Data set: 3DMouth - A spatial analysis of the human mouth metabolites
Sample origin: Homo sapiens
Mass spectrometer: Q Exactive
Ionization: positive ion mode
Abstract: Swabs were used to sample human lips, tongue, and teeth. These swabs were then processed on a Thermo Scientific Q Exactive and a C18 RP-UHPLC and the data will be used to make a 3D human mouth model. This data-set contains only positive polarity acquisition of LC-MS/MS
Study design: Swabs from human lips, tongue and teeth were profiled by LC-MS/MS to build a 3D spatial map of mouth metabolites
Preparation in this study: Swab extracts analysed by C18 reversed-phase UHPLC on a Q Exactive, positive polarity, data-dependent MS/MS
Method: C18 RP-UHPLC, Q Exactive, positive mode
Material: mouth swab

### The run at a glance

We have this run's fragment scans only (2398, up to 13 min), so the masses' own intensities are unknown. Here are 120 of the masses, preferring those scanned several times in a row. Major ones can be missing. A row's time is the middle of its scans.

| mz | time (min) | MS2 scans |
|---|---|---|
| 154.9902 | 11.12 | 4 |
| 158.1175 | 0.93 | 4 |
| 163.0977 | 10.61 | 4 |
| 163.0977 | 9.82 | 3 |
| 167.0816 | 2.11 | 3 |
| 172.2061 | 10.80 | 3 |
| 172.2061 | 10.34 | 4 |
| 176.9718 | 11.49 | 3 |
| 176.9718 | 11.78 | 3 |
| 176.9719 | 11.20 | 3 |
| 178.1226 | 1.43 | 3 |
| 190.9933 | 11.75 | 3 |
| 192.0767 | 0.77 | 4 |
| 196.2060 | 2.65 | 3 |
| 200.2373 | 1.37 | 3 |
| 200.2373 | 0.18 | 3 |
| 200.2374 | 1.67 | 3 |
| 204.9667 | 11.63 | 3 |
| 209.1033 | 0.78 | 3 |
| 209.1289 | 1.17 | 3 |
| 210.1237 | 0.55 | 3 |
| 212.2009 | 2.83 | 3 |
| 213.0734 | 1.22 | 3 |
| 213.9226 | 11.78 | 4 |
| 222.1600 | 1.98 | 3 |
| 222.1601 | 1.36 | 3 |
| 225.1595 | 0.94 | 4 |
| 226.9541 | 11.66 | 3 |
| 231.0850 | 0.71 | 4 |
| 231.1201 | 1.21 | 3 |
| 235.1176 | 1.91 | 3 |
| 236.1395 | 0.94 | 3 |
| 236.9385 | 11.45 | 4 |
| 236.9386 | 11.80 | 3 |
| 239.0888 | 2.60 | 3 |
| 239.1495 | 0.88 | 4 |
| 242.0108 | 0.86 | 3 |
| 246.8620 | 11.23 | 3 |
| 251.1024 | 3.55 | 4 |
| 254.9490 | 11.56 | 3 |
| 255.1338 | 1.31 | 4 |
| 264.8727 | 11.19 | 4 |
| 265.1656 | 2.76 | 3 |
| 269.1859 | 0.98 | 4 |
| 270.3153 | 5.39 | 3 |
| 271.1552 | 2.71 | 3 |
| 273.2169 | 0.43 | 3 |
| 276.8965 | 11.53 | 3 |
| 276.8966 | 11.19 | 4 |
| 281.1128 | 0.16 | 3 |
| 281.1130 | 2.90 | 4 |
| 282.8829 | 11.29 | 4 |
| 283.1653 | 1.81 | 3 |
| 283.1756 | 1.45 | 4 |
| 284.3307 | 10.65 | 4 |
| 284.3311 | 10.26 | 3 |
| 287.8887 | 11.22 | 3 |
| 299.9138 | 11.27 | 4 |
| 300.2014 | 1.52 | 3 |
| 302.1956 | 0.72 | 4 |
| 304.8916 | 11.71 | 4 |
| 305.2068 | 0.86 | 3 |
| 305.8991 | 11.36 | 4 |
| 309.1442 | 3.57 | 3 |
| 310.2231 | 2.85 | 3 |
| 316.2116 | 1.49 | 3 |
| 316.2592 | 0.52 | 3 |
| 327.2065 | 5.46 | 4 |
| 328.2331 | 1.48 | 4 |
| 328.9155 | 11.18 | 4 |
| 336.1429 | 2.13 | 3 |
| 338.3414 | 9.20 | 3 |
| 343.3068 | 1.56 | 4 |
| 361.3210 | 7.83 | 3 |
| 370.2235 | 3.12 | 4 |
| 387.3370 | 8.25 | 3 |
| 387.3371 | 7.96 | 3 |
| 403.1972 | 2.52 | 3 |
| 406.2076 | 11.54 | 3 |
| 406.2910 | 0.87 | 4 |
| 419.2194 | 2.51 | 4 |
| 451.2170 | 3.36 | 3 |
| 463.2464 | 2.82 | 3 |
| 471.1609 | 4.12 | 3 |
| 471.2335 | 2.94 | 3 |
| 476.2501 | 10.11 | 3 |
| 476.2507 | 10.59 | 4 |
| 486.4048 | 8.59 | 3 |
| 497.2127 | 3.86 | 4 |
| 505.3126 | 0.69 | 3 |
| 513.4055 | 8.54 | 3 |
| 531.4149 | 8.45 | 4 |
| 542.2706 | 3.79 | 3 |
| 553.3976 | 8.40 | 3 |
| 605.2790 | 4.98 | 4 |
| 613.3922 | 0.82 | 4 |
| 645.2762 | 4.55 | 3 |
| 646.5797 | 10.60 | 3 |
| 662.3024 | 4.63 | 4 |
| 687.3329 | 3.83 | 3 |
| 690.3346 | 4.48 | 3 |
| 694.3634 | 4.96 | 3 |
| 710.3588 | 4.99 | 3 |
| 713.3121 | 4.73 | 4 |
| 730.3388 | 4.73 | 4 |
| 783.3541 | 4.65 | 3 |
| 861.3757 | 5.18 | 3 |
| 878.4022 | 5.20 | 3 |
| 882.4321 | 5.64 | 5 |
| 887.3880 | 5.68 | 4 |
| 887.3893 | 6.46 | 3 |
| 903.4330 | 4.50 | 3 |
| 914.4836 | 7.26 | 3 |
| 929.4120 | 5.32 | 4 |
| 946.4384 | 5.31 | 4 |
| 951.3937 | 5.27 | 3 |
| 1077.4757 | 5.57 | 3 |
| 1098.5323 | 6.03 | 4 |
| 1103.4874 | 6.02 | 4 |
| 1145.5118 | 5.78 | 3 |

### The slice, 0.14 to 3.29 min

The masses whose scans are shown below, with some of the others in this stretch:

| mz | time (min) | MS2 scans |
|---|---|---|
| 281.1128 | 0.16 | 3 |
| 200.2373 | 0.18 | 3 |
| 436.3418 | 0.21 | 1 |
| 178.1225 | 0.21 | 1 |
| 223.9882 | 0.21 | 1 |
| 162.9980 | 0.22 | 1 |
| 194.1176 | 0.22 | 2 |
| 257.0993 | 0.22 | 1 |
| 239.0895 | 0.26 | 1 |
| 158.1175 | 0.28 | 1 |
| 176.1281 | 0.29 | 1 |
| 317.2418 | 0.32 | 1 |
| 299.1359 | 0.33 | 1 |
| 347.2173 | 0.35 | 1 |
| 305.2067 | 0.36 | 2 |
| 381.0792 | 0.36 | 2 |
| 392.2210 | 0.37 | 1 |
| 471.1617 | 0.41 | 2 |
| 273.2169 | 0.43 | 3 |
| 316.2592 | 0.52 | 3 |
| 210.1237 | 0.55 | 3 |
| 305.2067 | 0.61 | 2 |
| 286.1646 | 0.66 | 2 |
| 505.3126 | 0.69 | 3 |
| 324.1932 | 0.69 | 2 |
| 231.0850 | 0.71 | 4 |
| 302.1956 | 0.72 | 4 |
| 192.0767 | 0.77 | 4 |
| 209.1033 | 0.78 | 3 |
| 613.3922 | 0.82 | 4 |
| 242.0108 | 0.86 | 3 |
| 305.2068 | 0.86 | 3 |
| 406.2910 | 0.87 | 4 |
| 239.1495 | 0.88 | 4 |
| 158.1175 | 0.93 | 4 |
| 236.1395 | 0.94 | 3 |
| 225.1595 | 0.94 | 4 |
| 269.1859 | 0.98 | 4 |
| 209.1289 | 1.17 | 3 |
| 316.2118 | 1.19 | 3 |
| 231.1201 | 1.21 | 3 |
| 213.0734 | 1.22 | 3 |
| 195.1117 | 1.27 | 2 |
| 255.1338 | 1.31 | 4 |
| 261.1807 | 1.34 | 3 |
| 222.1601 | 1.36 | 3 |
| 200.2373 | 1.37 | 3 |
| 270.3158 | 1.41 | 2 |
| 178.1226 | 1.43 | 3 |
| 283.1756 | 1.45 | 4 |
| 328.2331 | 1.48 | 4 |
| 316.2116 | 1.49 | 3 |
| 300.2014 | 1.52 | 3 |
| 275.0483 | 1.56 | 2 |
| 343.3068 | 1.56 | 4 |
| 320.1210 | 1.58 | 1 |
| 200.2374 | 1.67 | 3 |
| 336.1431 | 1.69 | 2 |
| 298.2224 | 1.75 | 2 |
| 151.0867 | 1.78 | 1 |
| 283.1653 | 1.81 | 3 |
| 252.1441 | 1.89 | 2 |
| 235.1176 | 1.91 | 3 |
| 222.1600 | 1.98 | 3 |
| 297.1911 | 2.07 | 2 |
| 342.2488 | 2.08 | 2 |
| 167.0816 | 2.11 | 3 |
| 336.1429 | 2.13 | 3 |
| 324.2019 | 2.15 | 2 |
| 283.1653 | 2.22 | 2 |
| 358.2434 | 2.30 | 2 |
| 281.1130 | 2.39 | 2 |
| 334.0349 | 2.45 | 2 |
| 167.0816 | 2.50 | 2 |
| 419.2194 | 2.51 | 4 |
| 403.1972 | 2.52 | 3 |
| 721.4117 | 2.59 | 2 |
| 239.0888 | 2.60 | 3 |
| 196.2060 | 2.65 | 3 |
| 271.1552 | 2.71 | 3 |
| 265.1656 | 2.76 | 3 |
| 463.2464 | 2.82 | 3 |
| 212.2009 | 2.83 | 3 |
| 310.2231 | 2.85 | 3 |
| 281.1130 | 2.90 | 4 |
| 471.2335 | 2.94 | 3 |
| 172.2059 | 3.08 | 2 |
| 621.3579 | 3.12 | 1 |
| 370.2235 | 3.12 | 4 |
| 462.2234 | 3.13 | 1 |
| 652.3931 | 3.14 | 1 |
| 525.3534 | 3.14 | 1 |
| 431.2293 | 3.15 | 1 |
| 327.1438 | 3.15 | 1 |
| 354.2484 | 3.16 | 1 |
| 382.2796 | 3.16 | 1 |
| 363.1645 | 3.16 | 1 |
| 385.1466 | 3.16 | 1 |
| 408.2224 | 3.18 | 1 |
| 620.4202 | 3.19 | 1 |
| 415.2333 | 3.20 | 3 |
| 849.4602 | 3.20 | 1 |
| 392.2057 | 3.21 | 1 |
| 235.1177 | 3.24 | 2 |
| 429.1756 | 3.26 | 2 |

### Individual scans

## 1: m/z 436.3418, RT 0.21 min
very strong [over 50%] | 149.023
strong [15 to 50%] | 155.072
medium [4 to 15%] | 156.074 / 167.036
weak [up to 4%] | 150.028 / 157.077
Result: Tentative composition C26H46NO4+. A better scan would help confirm this. Estimated probability 0.67.
Fragment ions: 149.023 = C8H5O3+

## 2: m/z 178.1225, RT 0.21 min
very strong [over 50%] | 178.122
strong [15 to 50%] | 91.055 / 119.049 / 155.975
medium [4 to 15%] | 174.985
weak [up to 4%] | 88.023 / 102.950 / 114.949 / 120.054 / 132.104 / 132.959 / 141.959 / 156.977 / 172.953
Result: Tentative composition C11H16NO+. Estimated probability 0.87.
Fragment ions: 178.122 = C11H16NO+ (precursor) | 119.049 = C8H7O+ | 91.055 = C7H7+

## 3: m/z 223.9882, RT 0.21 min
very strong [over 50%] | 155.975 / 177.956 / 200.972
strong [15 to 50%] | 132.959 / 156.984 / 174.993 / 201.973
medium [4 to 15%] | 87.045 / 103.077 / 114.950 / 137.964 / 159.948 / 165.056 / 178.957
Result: Reads as inorganic or metal-containing ion. Estimated probability 0.80.

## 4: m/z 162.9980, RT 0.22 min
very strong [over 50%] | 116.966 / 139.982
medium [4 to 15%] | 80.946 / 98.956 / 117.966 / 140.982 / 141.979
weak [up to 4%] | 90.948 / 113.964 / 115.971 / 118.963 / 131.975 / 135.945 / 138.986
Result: Reads as inorganic or metal-containing ion. Estimated probability 0.80.

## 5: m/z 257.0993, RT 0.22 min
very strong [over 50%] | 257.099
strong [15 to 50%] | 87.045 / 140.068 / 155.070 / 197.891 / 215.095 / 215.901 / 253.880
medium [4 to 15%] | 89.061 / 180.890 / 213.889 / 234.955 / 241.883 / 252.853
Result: Ion formula C10H18NaO6+; adduct and structure open. Another ion of the same compound would help confirm this.

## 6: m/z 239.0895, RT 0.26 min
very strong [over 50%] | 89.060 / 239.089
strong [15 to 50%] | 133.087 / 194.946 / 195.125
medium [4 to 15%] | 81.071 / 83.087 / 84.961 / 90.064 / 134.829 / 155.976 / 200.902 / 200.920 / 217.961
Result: Tentatively Lactone G (AA-DEG), O=C1CCCCC(=O)OCCOCCO1 (C10H16O5, [M+Na]+). Another ion of the same compound would help confirm this. Estimated probability 0.58.
Fragment ions: 239.089 = C10H16NaO5+ (precursor) | 133.087 = C6H13O3+ | 89.060 = C4H9O2+ | 83.087 = C6H11+ | 81.071 = C6H9+

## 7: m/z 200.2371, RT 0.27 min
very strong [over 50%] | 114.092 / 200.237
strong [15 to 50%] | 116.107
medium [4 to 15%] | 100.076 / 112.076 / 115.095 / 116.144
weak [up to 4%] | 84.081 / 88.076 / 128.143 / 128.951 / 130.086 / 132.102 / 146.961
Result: Tentative composition C13H30N+. Some main peaks are unassigned, so the spectrum may be mixed.

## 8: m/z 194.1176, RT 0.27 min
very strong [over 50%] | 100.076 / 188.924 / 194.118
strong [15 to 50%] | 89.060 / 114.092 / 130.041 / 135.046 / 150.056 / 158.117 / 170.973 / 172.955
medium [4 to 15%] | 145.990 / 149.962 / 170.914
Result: Tentative composition C11H16NO2+. Estimated probability 0.65.
Fragment ions: 194.118 = C11H16NO2+ (precursor) | 150.056 = C8H8NO2+ | 135.046 = C8H7O2+ | 114.092 = C6H12NO+ | 100.076 = C5H10NO+

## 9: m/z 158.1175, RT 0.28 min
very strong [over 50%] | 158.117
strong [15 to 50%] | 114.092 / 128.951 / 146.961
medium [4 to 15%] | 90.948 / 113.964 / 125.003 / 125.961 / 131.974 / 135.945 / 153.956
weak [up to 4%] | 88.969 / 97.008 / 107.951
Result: Ion formula C8H16NO2+; adduct and structure open. A better scan would help confirm this.

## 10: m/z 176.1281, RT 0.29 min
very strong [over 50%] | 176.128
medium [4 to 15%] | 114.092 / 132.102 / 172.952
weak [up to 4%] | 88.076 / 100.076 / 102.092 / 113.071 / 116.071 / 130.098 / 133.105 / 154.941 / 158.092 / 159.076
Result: C8H18NO3+; most likely C8H17NO3 as [M+H]+. No structure assigned. Estimated probability 0.79.
Ranked candidates for C8H18NO3 [M]+: 2-[4-(2-hydroxyethyl)morpholin-4-ium-4-yl]ethanol, OCC[N+]1(CCO)CCOCC1 (0.10) | something else (0.90)
Fragment ions: 176.128 = C8H18NO3+ (precursor) | 132.102 = C6H14NO2+ | 116.071 = C5H10NO2+ | 114.092 = C6H12NO+ | 102.092 = C5H12NO+ | 100.076 = C5H10NO+ | 88.076 = C4H10NO+

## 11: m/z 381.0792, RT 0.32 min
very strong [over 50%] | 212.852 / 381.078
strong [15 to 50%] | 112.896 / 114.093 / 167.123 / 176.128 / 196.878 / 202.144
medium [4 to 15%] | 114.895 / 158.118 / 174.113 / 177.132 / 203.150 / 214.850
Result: Reads as inorganic or metal-containing ion. A better scan would help confirm this. Estimated probability 0.75.

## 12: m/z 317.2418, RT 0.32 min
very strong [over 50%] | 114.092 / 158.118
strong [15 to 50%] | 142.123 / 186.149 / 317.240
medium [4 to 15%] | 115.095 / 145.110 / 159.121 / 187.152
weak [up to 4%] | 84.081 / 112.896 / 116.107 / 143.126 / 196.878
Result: Tentative formulas, best first: C16H33N2O4+, score 0.33.

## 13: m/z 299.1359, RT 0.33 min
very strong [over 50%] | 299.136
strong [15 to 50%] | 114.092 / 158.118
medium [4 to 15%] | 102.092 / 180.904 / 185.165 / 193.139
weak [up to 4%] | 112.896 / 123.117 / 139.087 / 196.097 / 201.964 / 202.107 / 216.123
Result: Precursor loses C2H8NO4P to 158.118.

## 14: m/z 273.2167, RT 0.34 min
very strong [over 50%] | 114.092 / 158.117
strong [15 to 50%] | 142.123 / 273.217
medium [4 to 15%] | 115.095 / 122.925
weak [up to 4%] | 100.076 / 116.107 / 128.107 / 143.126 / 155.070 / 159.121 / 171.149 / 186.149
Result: Tentative formulas, best first: C14H29N2O3+, score 0.71. The first would be C14H28N2O3 as [M+H]+. If C14H29N2O3+: fragments: 158.117 C8H16NO2+, 142.123 C8H16NO+, 114.092 C6H12NO+.

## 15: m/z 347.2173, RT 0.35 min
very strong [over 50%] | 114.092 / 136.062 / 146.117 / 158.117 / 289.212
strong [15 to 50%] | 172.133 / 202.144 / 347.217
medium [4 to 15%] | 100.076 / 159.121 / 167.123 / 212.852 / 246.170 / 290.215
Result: Tentative formulas, best first: C16H31N2O6+, score 0.40.

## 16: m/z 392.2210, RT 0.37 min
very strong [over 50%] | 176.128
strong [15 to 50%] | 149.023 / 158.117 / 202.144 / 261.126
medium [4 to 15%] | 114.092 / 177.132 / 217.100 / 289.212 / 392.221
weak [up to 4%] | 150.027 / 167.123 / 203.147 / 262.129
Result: Tentative formulas, best first: C17H34N3O5S+, score 0.17.

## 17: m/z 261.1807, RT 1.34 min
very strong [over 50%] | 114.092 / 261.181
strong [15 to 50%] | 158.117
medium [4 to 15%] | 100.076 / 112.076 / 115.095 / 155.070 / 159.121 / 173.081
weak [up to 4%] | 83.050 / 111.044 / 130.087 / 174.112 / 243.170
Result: C12H25N2O4+; most likely C12H24N2O4 as [M+H]+. No structure assigned. Estimated probability 0.97.
Ranked candidates for C12H24N2O4 [M+H]+: [O-][N+]1(CCOCCN2CCOCC2)CCOCC1 (in silico) (0.12) | something else (0.88)
Fragment ions: 261.181 = C12H25N2O4+ (precursor) | 158.117 = C8H16NO2+ | 114.092 = C6H12NO+ | 112.076 = C6H10NO+ | 100.076 = C5H10NO+

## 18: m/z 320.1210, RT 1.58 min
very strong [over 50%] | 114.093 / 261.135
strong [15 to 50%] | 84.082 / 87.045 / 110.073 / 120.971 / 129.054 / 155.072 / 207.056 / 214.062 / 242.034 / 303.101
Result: Small ions: 114.093 C6H12NO+, 87.045 C4H7O2+, 84.082 C5H10N+. Possible markers: 84.082 (lysine or pipecolate immonium).

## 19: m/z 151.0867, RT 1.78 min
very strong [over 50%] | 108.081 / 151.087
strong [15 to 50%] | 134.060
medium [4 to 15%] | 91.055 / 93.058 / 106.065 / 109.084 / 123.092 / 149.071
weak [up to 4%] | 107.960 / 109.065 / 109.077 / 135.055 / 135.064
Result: C8H11N2O+; most likely C8H10N2O as [M+H]+. No structure assigned. Estimated probability 0.98. Likely class: Benzene and substituted derivatives.
Ranked candidates for C8H10N2O [M+H]+: (4-methylphenyl)urea, Cc1ccc(NC(N)=O)cc1 (0.16) | (3-methylphenyl)urea, Cc1cccc(NC(N)=O)c1 (0.05) | (2-methylphenyl)urea, Cc1ccccc1NC(N)=O (0.05) | something else (0.74)
Fragment ions: 151.087 = C8H11N2O+ (precursor) | 134.060 = C8H8NO+ | 123.092 = C7H11N2+ | 108.081 = C7H10N+ | 106.065 = C7H8N+ | 91.055 = C7H7+

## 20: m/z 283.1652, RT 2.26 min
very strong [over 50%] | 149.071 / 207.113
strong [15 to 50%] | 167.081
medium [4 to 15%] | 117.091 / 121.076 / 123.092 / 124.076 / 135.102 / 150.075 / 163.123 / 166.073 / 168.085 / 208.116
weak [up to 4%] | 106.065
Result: C14H23N2O4+; most likely C14H22N2O4 as [M+H]+. No structure assigned. Estimated probability 0.99. Likely class: Benzene and substituted derivatives.
Fragment ions: 207.113 = C11H15N2O2+ | 167.081 = C8H11N2O2+ | 163.123 = C10H15N2+ | 149.071 = C8H9N2O+ | 135.102 = C6H15O3+ | 124.076 = C7H10NO+ | 123.092 = C7H11N2+ | 121.076 = C7H9N2+ | 117.091 = C6H13O2+

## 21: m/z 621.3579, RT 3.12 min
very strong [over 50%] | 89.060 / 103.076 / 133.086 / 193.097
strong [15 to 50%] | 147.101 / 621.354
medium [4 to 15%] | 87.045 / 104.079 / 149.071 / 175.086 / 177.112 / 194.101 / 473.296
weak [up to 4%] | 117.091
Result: Small ions: 89.060 C4H9O2+, 87.045 C4H7O2+. Possible markers: 89.060 (polyethylene glycol unit).

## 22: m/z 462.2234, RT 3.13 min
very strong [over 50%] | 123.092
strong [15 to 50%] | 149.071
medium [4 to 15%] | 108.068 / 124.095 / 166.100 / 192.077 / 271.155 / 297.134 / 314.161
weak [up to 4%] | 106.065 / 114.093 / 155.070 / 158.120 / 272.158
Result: Tentative formulas, best first: C23H32N3O7+, score 0.14.

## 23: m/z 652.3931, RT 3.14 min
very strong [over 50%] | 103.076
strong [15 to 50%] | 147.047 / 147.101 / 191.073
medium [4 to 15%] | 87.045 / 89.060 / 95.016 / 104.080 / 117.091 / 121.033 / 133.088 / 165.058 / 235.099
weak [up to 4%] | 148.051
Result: Tentative composition C28H62NO13S+. Estimated probability 0.53.
Fragment ions: 191.073 = C8H15O3S+ | 165.058 = C6H13O3S+ | 147.101 = C7H15O3+ | 147.047 = C6H11O2S+ | 133.088 = C6H13O3+ | 121.033 = C4H9O2S+ | 117.091 = C6H13O2+ | 103.076 = C5H11O2+ | 95.016 = C2H7O2S+ | 89.060 = C4H9O2+ | 87.045 = C4H7O2+

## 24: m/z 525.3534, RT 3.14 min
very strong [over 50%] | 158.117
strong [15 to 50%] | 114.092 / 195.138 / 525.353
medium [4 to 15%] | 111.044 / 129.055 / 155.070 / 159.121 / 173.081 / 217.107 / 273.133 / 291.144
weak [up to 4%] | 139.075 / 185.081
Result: Tentative formulas, best first: C28H49N2O7+, score 0.20.

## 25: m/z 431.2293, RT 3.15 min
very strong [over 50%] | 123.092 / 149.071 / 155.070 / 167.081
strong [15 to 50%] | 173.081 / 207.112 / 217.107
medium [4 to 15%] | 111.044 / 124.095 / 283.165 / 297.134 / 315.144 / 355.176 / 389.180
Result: Tentative formulas, best first: C22H31N4O5+, score 0.13.

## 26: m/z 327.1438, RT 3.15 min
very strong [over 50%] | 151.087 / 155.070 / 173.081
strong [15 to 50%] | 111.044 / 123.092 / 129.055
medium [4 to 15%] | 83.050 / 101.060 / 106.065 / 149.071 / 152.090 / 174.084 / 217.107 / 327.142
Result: Tentative composition C14H24NaO7+. Another ion of the same compound would help confirm this. Estimated probability 0.53.
Fragment ions: 327.142 = C14H24NaO7+ (precursor) | 129.055 = C6H9O3+ | 111.044 = C6H7O2+ | 101.060 = C5H9O2+ | 83.050 = C5H7O+

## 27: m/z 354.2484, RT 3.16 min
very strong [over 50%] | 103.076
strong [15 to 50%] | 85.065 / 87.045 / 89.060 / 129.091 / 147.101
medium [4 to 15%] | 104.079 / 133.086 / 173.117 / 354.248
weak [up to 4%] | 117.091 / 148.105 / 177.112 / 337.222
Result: C16H36NO7+; most likely C16H32O7 as [M+NH4]+. No structure assigned. Estimated probability 0.88. Likely class: Organooxygen compounds.
Fragment ions: 354.248 = C16H36NO7+ (precursor) | 173.117 = C9H17O3+ | 147.101 = C7H15O3+ | 133.086 = C6H13O3+ | 129.091 = C7H13O2+ | 103.076 = C5H11O2+ | 89.060 = C4H9O2+ | 87.045 = C4H7O2+ | 85.065 = C5H9O+

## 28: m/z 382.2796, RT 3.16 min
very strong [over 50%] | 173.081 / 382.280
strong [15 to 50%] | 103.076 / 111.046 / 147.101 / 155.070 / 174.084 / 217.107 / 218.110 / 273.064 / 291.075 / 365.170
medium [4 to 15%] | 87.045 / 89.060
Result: Tentative formulas, best first: C18H40NO7+, score 0.20. Small ions: 111.046 C6H7O2+, 89.060 C4H9O2+, 87.045 C4H7O2+. Possible markers: 89.060 (polyethylene glycol unit).

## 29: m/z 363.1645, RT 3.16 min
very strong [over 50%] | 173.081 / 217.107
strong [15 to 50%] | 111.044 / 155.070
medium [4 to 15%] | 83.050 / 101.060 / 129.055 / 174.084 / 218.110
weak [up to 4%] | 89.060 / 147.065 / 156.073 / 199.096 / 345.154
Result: Tentatively O=C(O)CCCCC(=O)OCCOCCOC(=O)CCCCC(=O)O (C16H26O9, [M+H]+). Estimated probability 0.57. Likely class: Carboxylic acids and derivatives.
Ranked candidates for C16H26O9 [M+H]+: O=C(O)CCCCC(=O)OCCOCCOC(=O)CCCCC(=O)O (0.57) | something else (0.43)
Fragment ions: 217.107 = C10H17O5+ | 129.055 = C6H9O3+ | 111.044 = C6H7O2+ | 101.060 = C5H9O2+ | 83.050 = C5H7O+

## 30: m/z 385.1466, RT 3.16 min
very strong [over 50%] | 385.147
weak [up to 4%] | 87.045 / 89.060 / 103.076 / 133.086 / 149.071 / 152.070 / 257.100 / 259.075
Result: Elutes with scan 29, and together they fit one molecule, C16H26O9, as [M+H]+ there and [M+Na]+ here. Tentatively O=C(O)CCCCC(=O)OCCOCCOC(=O)CCCCC(=O)O (C16H26O9, [M+Na]+). Estimated probability 0.52. Likely class: Carboxylic acids and derivatives. Another ion of the same compound would help confirm this.
Fragment ions: 385.147 = C16H26NaO9+ (precursor) | 133.086 = C6H13O3+ | 103.076 = C5H11O2+ | 89.060 = C4H9O2+ | 87.045 = C4H7O2+

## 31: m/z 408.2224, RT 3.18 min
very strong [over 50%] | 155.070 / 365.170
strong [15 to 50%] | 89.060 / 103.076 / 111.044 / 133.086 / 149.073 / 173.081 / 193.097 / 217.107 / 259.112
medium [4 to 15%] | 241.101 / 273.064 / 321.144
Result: Small ions: 89.060 C4H9O2+. Possible markers: 89.060 (polyethylene glycol unit).

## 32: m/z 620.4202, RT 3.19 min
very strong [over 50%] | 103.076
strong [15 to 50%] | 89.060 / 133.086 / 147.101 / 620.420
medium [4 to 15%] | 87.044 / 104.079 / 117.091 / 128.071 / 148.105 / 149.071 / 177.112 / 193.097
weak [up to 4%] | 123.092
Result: C28H62NO13+; most likely C28H58O13 as [M+NH4]+. No structure assigned. Estimated probability 0.78. Likely class: Organooxygen compounds.
Fragment ions: 620.420 = C28H62NO13+ (precursor) | 177.112 = C8H17O4+ | 147.101 = C7H15O3+ | 133.086 = C6H13O3+ | 117.091 = C6H13O2+ | 103.076 = C5H11O2+ | 89.060 = C4H9O2+ | 87.044 = C4H7O2+

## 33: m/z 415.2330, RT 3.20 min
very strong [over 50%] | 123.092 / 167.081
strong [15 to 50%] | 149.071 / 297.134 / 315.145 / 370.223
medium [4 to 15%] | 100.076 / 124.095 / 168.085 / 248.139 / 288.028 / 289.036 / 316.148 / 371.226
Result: Tentative composition C22H31N4O4+. Estimated probability 0.78.
Fragment ions: 315.145 = C16H19N4O3+ | 297.134 = C16H17N4O2+ | 248.139 = C13H18N3O2+ | 167.081 = C8H11N2O2+ | 149.071 = C8H9N2O+ | 123.092 = C7H11N2+ | 100.076 = C5H10NO+

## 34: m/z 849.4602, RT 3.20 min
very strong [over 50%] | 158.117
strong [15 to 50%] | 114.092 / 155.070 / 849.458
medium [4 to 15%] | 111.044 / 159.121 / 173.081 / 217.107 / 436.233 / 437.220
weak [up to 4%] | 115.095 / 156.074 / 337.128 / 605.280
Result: Tentative composition C38H73O20+. Another ion of the same compound would help confirm this. Some main peaks are unassigned, so the spectrum may be mixed.

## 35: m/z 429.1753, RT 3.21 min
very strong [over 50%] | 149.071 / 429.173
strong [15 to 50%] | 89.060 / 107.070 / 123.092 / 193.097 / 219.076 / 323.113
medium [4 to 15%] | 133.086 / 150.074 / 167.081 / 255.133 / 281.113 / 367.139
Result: Small ions: 107.070 C4H11O3+, 89.060 C4H9O2+. Possible markers: 89.060 (polyethylene glycol unit).

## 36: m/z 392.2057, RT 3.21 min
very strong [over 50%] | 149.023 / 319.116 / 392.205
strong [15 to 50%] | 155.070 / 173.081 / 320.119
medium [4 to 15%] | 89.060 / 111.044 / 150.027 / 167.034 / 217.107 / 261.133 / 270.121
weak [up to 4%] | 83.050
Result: Tentative composition C20H27N5NaO2+. Another ion of the same compound would help confirm this. Estimated probability 0.65.
Fragment ions: 392.205 = C20H27N5NaO2+ (precursor) | 319.116 = C16H16N4NaO2+ | 270.121 = C13H17N3NaO2+ | 217.107 = C9H14N4NaO+ | 167.034 = C7H4N4Na+ | 111.044 = C6H7O2+ | 83.050 = C5H7O+

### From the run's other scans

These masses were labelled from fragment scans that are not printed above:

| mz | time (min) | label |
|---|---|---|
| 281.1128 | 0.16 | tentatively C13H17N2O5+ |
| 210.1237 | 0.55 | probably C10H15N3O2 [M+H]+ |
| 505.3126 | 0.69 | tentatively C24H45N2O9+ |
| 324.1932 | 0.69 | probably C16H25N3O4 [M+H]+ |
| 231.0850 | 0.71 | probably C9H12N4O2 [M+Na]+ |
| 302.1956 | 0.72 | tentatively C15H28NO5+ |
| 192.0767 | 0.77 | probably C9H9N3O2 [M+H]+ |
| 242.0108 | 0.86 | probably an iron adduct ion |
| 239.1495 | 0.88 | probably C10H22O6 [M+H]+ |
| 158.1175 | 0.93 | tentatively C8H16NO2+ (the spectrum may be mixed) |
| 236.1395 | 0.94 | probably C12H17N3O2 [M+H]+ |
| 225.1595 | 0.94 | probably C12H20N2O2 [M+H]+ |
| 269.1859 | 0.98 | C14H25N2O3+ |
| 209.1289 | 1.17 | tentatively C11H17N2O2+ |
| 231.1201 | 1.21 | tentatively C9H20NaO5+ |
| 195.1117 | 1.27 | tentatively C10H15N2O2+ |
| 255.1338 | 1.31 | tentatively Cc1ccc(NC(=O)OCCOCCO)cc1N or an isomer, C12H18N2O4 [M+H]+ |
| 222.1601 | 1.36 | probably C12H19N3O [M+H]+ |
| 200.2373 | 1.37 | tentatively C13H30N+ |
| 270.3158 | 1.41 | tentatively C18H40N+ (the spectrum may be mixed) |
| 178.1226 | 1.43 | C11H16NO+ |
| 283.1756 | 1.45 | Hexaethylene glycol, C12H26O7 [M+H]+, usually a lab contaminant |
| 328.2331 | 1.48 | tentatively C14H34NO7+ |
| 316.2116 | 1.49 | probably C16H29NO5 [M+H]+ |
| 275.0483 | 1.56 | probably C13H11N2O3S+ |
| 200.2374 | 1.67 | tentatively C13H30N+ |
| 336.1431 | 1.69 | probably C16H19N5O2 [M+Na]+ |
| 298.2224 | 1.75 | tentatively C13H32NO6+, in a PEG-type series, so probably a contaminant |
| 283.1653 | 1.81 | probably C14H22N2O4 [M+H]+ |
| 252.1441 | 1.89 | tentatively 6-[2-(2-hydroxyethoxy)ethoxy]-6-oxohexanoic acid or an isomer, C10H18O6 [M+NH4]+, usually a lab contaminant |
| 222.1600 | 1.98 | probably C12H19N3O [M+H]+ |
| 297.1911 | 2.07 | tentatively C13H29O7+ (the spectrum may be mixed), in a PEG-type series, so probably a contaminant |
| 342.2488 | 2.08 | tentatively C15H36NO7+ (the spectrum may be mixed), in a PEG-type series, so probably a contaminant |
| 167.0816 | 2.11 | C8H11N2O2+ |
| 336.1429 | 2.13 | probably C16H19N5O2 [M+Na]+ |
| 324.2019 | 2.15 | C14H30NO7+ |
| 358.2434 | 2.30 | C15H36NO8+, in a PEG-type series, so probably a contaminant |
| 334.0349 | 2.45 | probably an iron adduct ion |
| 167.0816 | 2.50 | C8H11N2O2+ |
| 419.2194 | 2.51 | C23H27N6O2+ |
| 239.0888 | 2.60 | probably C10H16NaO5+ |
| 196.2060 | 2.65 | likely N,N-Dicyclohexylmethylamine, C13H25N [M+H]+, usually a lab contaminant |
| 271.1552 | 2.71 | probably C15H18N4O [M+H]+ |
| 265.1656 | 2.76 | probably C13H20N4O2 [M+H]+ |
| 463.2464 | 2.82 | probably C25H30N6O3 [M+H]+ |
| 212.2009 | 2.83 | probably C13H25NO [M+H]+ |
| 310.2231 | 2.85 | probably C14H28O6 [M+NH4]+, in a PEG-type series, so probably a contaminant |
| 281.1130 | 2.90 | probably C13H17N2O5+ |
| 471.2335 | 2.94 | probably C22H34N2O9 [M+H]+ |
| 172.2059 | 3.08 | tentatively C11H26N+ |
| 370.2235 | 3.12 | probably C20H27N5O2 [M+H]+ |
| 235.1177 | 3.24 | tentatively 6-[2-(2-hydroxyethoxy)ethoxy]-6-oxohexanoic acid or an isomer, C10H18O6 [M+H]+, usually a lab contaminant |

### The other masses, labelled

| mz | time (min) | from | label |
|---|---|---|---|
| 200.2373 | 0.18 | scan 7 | tentatively C13H30N+ (the spectrum may be mixed) |
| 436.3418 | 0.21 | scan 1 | tentatively C26H46NO4+ |
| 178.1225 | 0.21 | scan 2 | tentatively C11H16NO+ |
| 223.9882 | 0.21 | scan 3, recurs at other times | probably an inorganic or metal-containing ion (perhaps background, or a peak's tail) |
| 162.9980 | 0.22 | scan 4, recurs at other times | probably an inorganic or metal-containing ion (perhaps background, or a peak's tail) |
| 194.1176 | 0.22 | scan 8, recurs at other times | tentatively C11H16NO2+ (perhaps background, or a peak's tail) |
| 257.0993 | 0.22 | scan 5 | probably C10H18NaO6+ |
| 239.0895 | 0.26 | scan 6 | tentatively Lactone G (AA-DEG), C10H16O5 [M+Na]+, usually a lab contaminant |
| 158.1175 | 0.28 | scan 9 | probably C8H16NO2+ |
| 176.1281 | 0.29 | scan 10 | probably C8H17NO3 [M+H]+ |
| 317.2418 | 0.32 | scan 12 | unassigned |
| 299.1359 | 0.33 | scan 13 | unassigned |
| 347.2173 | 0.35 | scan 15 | unassigned |
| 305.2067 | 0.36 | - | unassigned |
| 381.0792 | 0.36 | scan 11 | probably an inorganic or metal-containing ion |
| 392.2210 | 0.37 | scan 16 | unassigned |
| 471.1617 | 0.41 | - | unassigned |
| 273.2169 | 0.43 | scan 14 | unassigned |
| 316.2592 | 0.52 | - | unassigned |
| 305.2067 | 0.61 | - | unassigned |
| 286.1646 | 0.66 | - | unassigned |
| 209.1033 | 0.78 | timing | probably [M+NH4]+ of the molecule that gives 192.0767 (C9H9N3O2) |
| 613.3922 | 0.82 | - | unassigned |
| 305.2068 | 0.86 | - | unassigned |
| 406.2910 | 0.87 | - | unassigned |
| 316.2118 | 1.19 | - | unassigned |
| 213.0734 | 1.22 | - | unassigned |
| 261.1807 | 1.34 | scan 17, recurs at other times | probably C12H24N2O4 [M+H]+ (perhaps background, or a peak's tail) |
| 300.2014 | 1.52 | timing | probably [M+NH4]+ of the molecule that gives 283.1756 (Hexaethylene glycol), usually a lab contaminant |
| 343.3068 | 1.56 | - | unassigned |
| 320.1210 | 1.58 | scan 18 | unassigned |
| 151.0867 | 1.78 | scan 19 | probably C8H10N2O [M+H]+ |
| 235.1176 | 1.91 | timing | probably [M+H]+ of the molecule that gives 252.1441 (C10H18O6), usually a lab contaminant |
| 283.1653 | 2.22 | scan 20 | probably C14H22N2O4 [M+H]+ |
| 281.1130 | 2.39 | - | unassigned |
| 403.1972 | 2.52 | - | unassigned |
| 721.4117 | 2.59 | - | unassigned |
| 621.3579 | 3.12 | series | likely a PEG-type polymer or detergent, in a series 44.026 Da apart in neutral mass |
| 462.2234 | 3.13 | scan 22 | unassigned |
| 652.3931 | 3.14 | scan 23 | tentatively C28H62NO13S+, in a PEG-type series, so probably a contaminant |
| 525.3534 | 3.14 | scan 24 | unassigned |
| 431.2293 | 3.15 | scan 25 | unassigned |
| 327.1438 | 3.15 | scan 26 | tentatively C14H24NaO7+ |
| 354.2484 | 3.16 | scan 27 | probably C16H32O7 [M+NH4]+, in a PEG-type series, so probably a contaminant |
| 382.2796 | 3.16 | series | likely a PEG-type polymer or detergent, in a series 44.026 Da apart in neutral mass |
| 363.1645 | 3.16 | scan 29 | tentatively O=C(O)CCCCC(=O)OCCOCCOC(=O)CCCCC(=O)O, C16H26O9 [M+H]+, usually a lab contaminant |
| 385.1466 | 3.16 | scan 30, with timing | probably [M+Na]+ of the molecule that gives 363.1645 (tentatively O=C(O)CCCCC(=O)OCCOCCOC(=O)CCCCC(=O)O), usually a lab contaminant |
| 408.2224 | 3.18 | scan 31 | unassigned |
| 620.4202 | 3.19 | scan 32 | probably C28H58O13 [M+NH4]+, in a PEG-type series, so probably a contaminant |
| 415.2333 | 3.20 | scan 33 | tentatively C22H31N4O4+ |
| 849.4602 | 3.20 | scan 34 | tentatively C38H73O20+ (the spectrum may be mixed) |
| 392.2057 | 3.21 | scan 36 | tentatively C20H27N5NaO2+ |
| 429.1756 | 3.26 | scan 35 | unassigned |

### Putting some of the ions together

- At 0.77 min, 2 masses probably come from one molecule, C9H9N3O2: 192.0767 [M+H]+ and 209.1033 [M+NH4]+.
- At 1.45 min, 2 masses probably come from one molecule, Hexaethylene glycol (C12H26O7), usually a lab contaminant: 283.1756 [M+H]+ and 300.2014 [M+NH4]+.
- At 1.89 min, 2 masses probably come from one molecule, tentatively 6-[2-(2-hydroxyethoxy)ethoxy]-6-oxohexanoic acid or an isomer (C10H18O6), usually a lab contaminant: 252.1441 [M+NH4]+ and 235.1176 [M+H]+.
- At 3.16 min, 2 masses probably come from one molecule, tentatively O=C(O)CCCCC(=O)OCCOCCOC(=O)CCCCC(=O)O (C16H26O9), usually a lab contaminant: 363.1645 [M+H]+ and 385.1466 [M+Na]+.